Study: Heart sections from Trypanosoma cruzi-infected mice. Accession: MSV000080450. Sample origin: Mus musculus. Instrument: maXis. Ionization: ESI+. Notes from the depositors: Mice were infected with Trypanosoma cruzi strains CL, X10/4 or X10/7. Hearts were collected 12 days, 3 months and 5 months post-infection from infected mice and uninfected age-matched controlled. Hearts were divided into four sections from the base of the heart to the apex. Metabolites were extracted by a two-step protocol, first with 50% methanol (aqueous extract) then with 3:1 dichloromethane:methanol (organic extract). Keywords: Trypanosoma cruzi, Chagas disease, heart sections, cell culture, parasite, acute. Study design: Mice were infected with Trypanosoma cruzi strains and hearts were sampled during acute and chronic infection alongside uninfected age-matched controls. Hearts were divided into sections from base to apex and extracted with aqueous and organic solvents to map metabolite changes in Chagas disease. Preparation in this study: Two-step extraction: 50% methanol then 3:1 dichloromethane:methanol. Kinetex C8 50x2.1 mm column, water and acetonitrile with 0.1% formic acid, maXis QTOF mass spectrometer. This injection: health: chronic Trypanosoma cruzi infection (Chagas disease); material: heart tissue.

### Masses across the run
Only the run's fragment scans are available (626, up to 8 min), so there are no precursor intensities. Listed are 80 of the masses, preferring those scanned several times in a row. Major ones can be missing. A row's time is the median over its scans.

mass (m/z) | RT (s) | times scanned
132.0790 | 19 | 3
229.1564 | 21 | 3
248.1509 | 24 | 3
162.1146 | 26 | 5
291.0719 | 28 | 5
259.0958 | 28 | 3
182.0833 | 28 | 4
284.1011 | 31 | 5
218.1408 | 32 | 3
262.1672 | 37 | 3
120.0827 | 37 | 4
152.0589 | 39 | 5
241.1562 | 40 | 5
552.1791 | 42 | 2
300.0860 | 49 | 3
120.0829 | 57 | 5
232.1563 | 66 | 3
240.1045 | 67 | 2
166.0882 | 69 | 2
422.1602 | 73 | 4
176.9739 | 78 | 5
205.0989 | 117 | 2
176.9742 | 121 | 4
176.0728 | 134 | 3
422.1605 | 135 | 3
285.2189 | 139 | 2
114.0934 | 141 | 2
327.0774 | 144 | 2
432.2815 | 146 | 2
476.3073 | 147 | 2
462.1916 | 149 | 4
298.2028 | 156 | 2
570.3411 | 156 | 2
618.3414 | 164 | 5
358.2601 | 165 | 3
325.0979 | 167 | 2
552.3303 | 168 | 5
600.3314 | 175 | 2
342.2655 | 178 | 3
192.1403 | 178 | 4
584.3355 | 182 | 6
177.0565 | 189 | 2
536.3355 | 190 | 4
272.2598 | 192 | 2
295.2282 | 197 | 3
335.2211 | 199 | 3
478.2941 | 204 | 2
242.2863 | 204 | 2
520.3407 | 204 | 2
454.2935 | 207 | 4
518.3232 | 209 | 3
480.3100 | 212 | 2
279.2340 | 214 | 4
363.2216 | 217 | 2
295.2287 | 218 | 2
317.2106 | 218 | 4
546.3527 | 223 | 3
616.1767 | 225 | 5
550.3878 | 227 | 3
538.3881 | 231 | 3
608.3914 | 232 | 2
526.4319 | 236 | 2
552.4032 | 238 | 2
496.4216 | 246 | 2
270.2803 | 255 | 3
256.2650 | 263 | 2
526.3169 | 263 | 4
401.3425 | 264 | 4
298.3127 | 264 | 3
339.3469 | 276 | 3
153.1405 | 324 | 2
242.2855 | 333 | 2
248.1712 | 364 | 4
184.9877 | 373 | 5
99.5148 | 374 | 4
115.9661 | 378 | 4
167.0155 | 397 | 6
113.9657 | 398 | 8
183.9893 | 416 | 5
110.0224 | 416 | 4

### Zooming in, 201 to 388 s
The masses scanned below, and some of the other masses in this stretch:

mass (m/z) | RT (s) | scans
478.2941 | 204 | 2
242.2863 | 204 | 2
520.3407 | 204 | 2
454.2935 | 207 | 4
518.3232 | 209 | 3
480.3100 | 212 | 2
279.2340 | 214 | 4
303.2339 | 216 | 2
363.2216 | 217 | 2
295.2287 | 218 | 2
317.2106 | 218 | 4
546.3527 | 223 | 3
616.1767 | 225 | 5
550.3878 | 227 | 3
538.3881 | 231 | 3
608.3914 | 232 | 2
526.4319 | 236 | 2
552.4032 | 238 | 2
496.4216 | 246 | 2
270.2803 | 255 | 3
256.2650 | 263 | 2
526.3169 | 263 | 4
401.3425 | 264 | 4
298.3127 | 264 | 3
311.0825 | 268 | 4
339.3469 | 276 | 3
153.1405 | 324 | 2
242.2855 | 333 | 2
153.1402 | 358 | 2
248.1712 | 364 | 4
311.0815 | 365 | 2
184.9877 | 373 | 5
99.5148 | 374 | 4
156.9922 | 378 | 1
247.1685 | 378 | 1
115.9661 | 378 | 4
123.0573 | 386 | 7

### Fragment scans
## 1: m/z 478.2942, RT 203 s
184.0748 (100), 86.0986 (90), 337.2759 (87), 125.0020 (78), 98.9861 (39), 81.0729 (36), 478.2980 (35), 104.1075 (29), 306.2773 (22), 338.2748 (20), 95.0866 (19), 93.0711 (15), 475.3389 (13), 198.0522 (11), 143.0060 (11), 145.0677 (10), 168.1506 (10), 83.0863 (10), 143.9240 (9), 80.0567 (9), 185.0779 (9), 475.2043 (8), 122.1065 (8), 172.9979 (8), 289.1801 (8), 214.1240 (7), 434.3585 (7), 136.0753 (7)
The ion is C23H45NO7P+. (p = 1.00). Likely class: Glycerophospholipids.
Peaks: 83.0863 = C6H11+ | 93.0711 = C7H9+ | 95.0866 = C7H11+ | 104.1075 = C5H14NO+ | 136.0753 = C8H10NO+ | 198.0522 = C5H13NO5P+ | 214.1240 = C14H16NO+ | 306.2773 = C20H36NO+ (loss of C3H9O6P) | 337.2759 = C21H37O3+ (loss of C2H8NO4P) | 478.2980 = C23H45NO7P+ precursor

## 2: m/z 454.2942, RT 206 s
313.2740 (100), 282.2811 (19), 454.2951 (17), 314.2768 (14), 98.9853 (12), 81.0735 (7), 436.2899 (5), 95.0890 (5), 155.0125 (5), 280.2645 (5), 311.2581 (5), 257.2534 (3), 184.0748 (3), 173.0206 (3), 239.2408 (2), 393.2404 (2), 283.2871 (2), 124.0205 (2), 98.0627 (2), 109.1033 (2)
Level 3: LPE 16:0 | C21H44NO7P | [M+H]+.
Peaks: 98.9853 = H4O4P+ | 280.2645 = C18H34NO+ | 282.2811 = C18H36NO+ (loss of C3H9O6P) | 311.2581 = C19H35O3+ | 313.2740 = C19H37O3+ (loss of C2H8NO4P) | 454.2951 = C21H45NO7P+ precursor

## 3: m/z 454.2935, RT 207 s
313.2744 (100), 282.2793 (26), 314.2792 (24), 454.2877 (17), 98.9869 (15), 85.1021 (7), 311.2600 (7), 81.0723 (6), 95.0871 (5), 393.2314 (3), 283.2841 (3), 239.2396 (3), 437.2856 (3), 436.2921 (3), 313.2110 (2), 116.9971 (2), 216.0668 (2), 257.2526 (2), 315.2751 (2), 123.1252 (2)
[M+H]+ of LPE 16:0, C21H44NO7P (rule-based lipid annotation).
Peaks: 85.1021 = C6H13+ | 95.0871 = C7H11+ | 282.2793 = C18H36NO+ (loss of C3H9O6P) | 311.2600 = C19H35O3+ | 313.2744 = C19H37O3+ (loss of C2H8NO4P)

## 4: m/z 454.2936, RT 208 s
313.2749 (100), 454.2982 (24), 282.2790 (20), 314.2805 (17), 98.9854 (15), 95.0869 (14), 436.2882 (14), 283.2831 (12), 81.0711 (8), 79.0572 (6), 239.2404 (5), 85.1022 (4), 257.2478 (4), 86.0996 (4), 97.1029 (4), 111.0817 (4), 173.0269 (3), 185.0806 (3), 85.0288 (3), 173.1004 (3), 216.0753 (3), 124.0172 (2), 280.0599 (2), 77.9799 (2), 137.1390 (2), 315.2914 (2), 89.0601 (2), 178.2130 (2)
Level 3: LPE 16:0 | C21H44NO7P | [M+H]+.
Peaks: 81.0711 = C6H9+ | 85.1022 = C6H13+ | 95.0869 = C7H11+ | 98.9854 = H4O4P+ | 257.2478 = C16H33O2+ (loss of C5H12NO5P) | 282.2790 = C18H36NO+ (loss of C3H9O6P) | 313.2749 = C19H37O3+ (loss of C2H8NO4P) | 454.2982 = C21H45NO7P+ precursor

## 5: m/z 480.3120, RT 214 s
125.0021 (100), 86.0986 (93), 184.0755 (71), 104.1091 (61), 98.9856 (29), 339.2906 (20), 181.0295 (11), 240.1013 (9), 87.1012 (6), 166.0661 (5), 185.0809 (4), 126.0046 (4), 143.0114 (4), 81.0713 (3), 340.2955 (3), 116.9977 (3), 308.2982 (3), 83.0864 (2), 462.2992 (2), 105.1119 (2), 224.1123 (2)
The ion is C23H47NO7P+. (p = 1.00). Likely class: Glycerophospholipids.
Peaks: 98.9856 = H4O4P+ | 166.0661 = C12H8N+ | 184.0755 = C12H10NO+ | 339.2906 = C21H39O3+ (loss of C2H8NO4P)

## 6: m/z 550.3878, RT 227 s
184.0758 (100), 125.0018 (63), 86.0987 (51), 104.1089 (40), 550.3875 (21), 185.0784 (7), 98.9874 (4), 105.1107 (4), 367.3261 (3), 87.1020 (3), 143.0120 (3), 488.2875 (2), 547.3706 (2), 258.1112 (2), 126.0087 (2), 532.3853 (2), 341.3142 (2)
The ion is C28H57NO7P+. (p = 1.00). Likely class: Glycerophospholipids.
Peaks: 184.0758 = C12H10NO+ | 550.3875 = C28H57NO7P+ precursor

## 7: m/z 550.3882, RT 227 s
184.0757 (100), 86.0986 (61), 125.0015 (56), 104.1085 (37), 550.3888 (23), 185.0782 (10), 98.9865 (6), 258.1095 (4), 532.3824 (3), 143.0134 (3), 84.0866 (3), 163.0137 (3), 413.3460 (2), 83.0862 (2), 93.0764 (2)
Level 3: LPC 20:1 | C28H56NO7P | [M+H]+.
Peaks: 104.1085 = C5H14NO+ | 125.0015 = C2H6O4P+ | 184.0757 = C12H10NO+ | 550.3888 = C28H57NO7P+ precursor

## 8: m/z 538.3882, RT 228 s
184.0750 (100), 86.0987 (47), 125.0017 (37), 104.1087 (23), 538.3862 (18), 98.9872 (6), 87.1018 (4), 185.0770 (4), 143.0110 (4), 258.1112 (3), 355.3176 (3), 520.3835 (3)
Lipid LPC 19:0 (C27H56NO7P, [M+H]+), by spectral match. Compound class: lysophosphatidylcholine.
Peaks: 104.1087 = C5H14NO+ | 538.3862 = C27H57NO7P+ precursor

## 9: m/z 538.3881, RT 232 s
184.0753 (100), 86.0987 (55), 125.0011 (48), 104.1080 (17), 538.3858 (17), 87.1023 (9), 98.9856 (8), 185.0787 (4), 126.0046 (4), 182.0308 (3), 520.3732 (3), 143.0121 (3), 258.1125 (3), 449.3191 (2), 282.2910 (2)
lysophosphatidylcholine; LPC 19:0; C27H56NO7P; [M+H]+. The spectrum gives chain length, not branching or attachment site.
Peaks: 98.9856 = H4O4P+ | 104.1080 = C5H14NO+ | 125.0011 = C2H6O4P+ | 538.3858 = C27H57NO7P+ precursor

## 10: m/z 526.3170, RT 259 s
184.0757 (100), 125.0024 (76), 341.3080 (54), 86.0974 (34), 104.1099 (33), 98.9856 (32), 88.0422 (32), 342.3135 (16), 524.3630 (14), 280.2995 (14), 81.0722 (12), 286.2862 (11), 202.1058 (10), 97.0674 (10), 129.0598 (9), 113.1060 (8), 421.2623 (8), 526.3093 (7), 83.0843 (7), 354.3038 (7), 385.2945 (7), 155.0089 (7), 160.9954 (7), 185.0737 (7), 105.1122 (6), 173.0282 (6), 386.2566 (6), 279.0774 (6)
The ion is C24H49NO9P+. (p = 0.99). Likely class: Glycerophospholipids.
Peaks: 83.0843 = C6H11+ | 86.0974 = C5H12N+ | 98.9856 = H4O4P+ | 155.0089 = C3H8O5P+ | 184.0757 = C12H10NO+ | 202.1058 = C9H16NO4+ | 279.0774 = C14H16O4P+ | 280.2995 = C19H38N+ | 341.3080 = C21H41O3+ (loss of C3H8NO6P) | 385.2945 = C22H41O5+ (loss of C2H8NO4P) | 386.2566 = C20H36NO6+ | 421.2623 = C24H37O6+ | 526.3093 = C24H49NO9P+ precursor

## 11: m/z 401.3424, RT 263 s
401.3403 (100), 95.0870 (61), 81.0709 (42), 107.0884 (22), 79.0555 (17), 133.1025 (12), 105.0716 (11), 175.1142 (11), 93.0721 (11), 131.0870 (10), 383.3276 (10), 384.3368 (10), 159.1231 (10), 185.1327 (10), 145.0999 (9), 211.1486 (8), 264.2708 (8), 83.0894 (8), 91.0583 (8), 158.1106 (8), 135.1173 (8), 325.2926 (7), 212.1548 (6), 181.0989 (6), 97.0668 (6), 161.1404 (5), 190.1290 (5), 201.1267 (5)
The ion is C27H45O2+. (p = 0.99).
Peaks: 79.0555 = C6H7+ | 81.0709 = C6H9+ | 95.0870 = C7H11+ | 105.0716 = C8H9+ | 131.0870 = C10H11+ | 133.1025 = C10H13+ | 135.1173 = C10H15+ | 145.0999 = C11H13+ | 185.1327 = C14H17+ | 201.1267 = C14H17O+ | 211.1486 = C16H19+ | 325.2926 = C24H37+ (loss of C3H8O2) | 383.3276 = C27H43O+ (loss of H2O) | 401.3403 = C27H45O2+ precursor
Candidates for C27H44O2 [M+H]+, with the chance of each: alfacalcidol, C=C1C(=CC=C2CCCC3(C)C2CCC3C(C)CCCC(C)C)CC(O)CC1O, p=21% | 7-Oxocholesterol, CC(C)CCCC(C)C1CCC2C3C(=O)C=C4CC(O)CCC4(C)C3CCC12C, p=6% | CC(C)CCCC(C)C1CCC2C3CC=C4CC(O)CCC4(C=O)C3CCC12C, p=4% | none of these, p=69%

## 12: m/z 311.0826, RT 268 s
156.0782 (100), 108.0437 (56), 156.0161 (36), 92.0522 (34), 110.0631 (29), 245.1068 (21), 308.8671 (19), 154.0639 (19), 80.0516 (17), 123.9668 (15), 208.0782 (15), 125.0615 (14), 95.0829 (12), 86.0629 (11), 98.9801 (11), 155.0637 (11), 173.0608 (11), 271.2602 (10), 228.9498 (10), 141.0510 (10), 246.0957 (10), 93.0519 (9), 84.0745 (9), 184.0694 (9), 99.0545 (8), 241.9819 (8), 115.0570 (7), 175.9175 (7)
Formula C12H14N4O4S, ion [M+H]+. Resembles Sulfadimethoxine (COc1cc(NS(=O)(=O)c2ccc(N)cc2)nc(OC)n1) but not peak for peak; possibly an isomer. Compound class: Benzene and substituted derivatives.
Peaks: 92.0522 = C3H10NS+ | 99.0545 = C4H7N2O+ | 108.0437 = C6H6NO+ | 125.0615 = C7H9O2+ (loss of C5H6N4O2S) | 155.0637 = C7H11N2S+ (loss of C5H4N2O4)

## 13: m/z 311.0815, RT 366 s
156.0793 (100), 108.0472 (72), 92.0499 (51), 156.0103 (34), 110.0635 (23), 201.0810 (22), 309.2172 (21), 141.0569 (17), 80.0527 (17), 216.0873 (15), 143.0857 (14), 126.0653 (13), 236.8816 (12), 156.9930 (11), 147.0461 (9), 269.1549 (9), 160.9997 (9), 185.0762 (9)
C12H14N4O4S, [M+H]+: Sulfadimethoxine or an isomer (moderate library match). COc1cc(NS(=O)(=O)c2ccc(N)cc2)nc(OC)n1 Could also be Sulfadoxine (COc1ncnc(NS(=O)(=O)c2ccc(N)cc2)c1OC). Belongs to Benzene and substituted derivatives.
Peaks: 92.0499 = C6H6N+ | 108.0472 = C3H10NOS+ | 126.0653 = C5H8N3O+ (loss of C7H7NO3S) | 156.0793 = C11H10N+ (loss of CH5N3O4S)

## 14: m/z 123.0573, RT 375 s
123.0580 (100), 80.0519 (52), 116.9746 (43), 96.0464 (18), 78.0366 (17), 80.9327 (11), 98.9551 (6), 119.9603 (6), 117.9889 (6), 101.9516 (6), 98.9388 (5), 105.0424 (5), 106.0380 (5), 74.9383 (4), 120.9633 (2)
Precursor loses HCN to 96.0464, HNCO to 80.0519, CH3NO to 78.0366.

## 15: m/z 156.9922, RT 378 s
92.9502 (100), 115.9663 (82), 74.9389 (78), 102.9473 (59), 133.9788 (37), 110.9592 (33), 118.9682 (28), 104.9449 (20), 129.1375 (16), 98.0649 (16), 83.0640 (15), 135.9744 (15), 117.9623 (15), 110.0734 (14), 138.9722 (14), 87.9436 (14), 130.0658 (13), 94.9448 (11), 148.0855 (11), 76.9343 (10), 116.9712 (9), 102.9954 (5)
Reads as inorganic or metal-containing ion. (p = 0.80)

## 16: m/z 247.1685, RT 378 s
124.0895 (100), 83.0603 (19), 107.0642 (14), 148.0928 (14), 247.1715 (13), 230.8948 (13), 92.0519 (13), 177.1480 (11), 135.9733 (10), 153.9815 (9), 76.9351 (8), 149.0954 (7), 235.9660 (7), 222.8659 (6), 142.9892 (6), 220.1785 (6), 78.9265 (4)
The ion is C12H19N6+. This scan alone may not settle the call. Much of the strong signal is not assigned to this ion.

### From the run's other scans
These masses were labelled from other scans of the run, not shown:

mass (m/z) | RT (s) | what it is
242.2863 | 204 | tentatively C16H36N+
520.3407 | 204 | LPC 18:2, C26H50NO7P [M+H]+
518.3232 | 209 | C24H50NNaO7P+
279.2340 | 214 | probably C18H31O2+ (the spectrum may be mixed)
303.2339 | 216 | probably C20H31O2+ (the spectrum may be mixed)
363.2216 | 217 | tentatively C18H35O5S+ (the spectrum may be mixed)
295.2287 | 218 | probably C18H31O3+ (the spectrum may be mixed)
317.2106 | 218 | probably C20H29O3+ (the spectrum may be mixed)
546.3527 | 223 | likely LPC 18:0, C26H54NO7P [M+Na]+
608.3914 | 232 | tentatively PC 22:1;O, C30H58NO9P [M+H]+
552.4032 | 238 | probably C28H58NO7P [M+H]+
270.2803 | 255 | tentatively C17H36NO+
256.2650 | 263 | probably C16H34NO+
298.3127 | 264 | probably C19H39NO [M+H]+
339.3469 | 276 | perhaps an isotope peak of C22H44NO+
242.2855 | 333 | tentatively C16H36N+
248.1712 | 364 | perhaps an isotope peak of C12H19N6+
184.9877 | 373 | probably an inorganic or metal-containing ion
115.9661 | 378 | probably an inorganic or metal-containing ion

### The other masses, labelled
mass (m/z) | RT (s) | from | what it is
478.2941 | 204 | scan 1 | C23H45NO7P+
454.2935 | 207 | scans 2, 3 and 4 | LPE 16:0, C21H44NO7P [M+H]+
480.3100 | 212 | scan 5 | C23H47NO7P+
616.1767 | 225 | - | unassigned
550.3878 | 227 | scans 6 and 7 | LPC 20:1, C28H56NO7P [M+H]+
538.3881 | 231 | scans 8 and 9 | putatively LPC 19:0, C27H56NO7P [M+H]+
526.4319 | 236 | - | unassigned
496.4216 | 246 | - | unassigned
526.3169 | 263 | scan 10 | C24H49NO9P+
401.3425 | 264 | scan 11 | C27H45O2+
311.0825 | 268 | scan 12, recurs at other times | tentatively Sulfadimethoxine or an isomer, C12H14N4O4S [M+H]+, often an added standard (perhaps background, or a peak's tail)
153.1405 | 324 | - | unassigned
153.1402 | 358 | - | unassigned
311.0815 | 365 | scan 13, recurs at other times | tentatively Sulfadimethoxine or an isomer, C12H14N4O4S [M+H]+, often an added standard (perhaps background, or a peak's tail)
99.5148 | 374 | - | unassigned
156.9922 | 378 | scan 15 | probably an inorganic or metal-containing ion
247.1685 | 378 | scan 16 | probably C12H19N6+ (the spectrum may be mixed)
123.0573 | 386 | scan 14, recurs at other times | unassigned (perhaps background, or a peak's tail)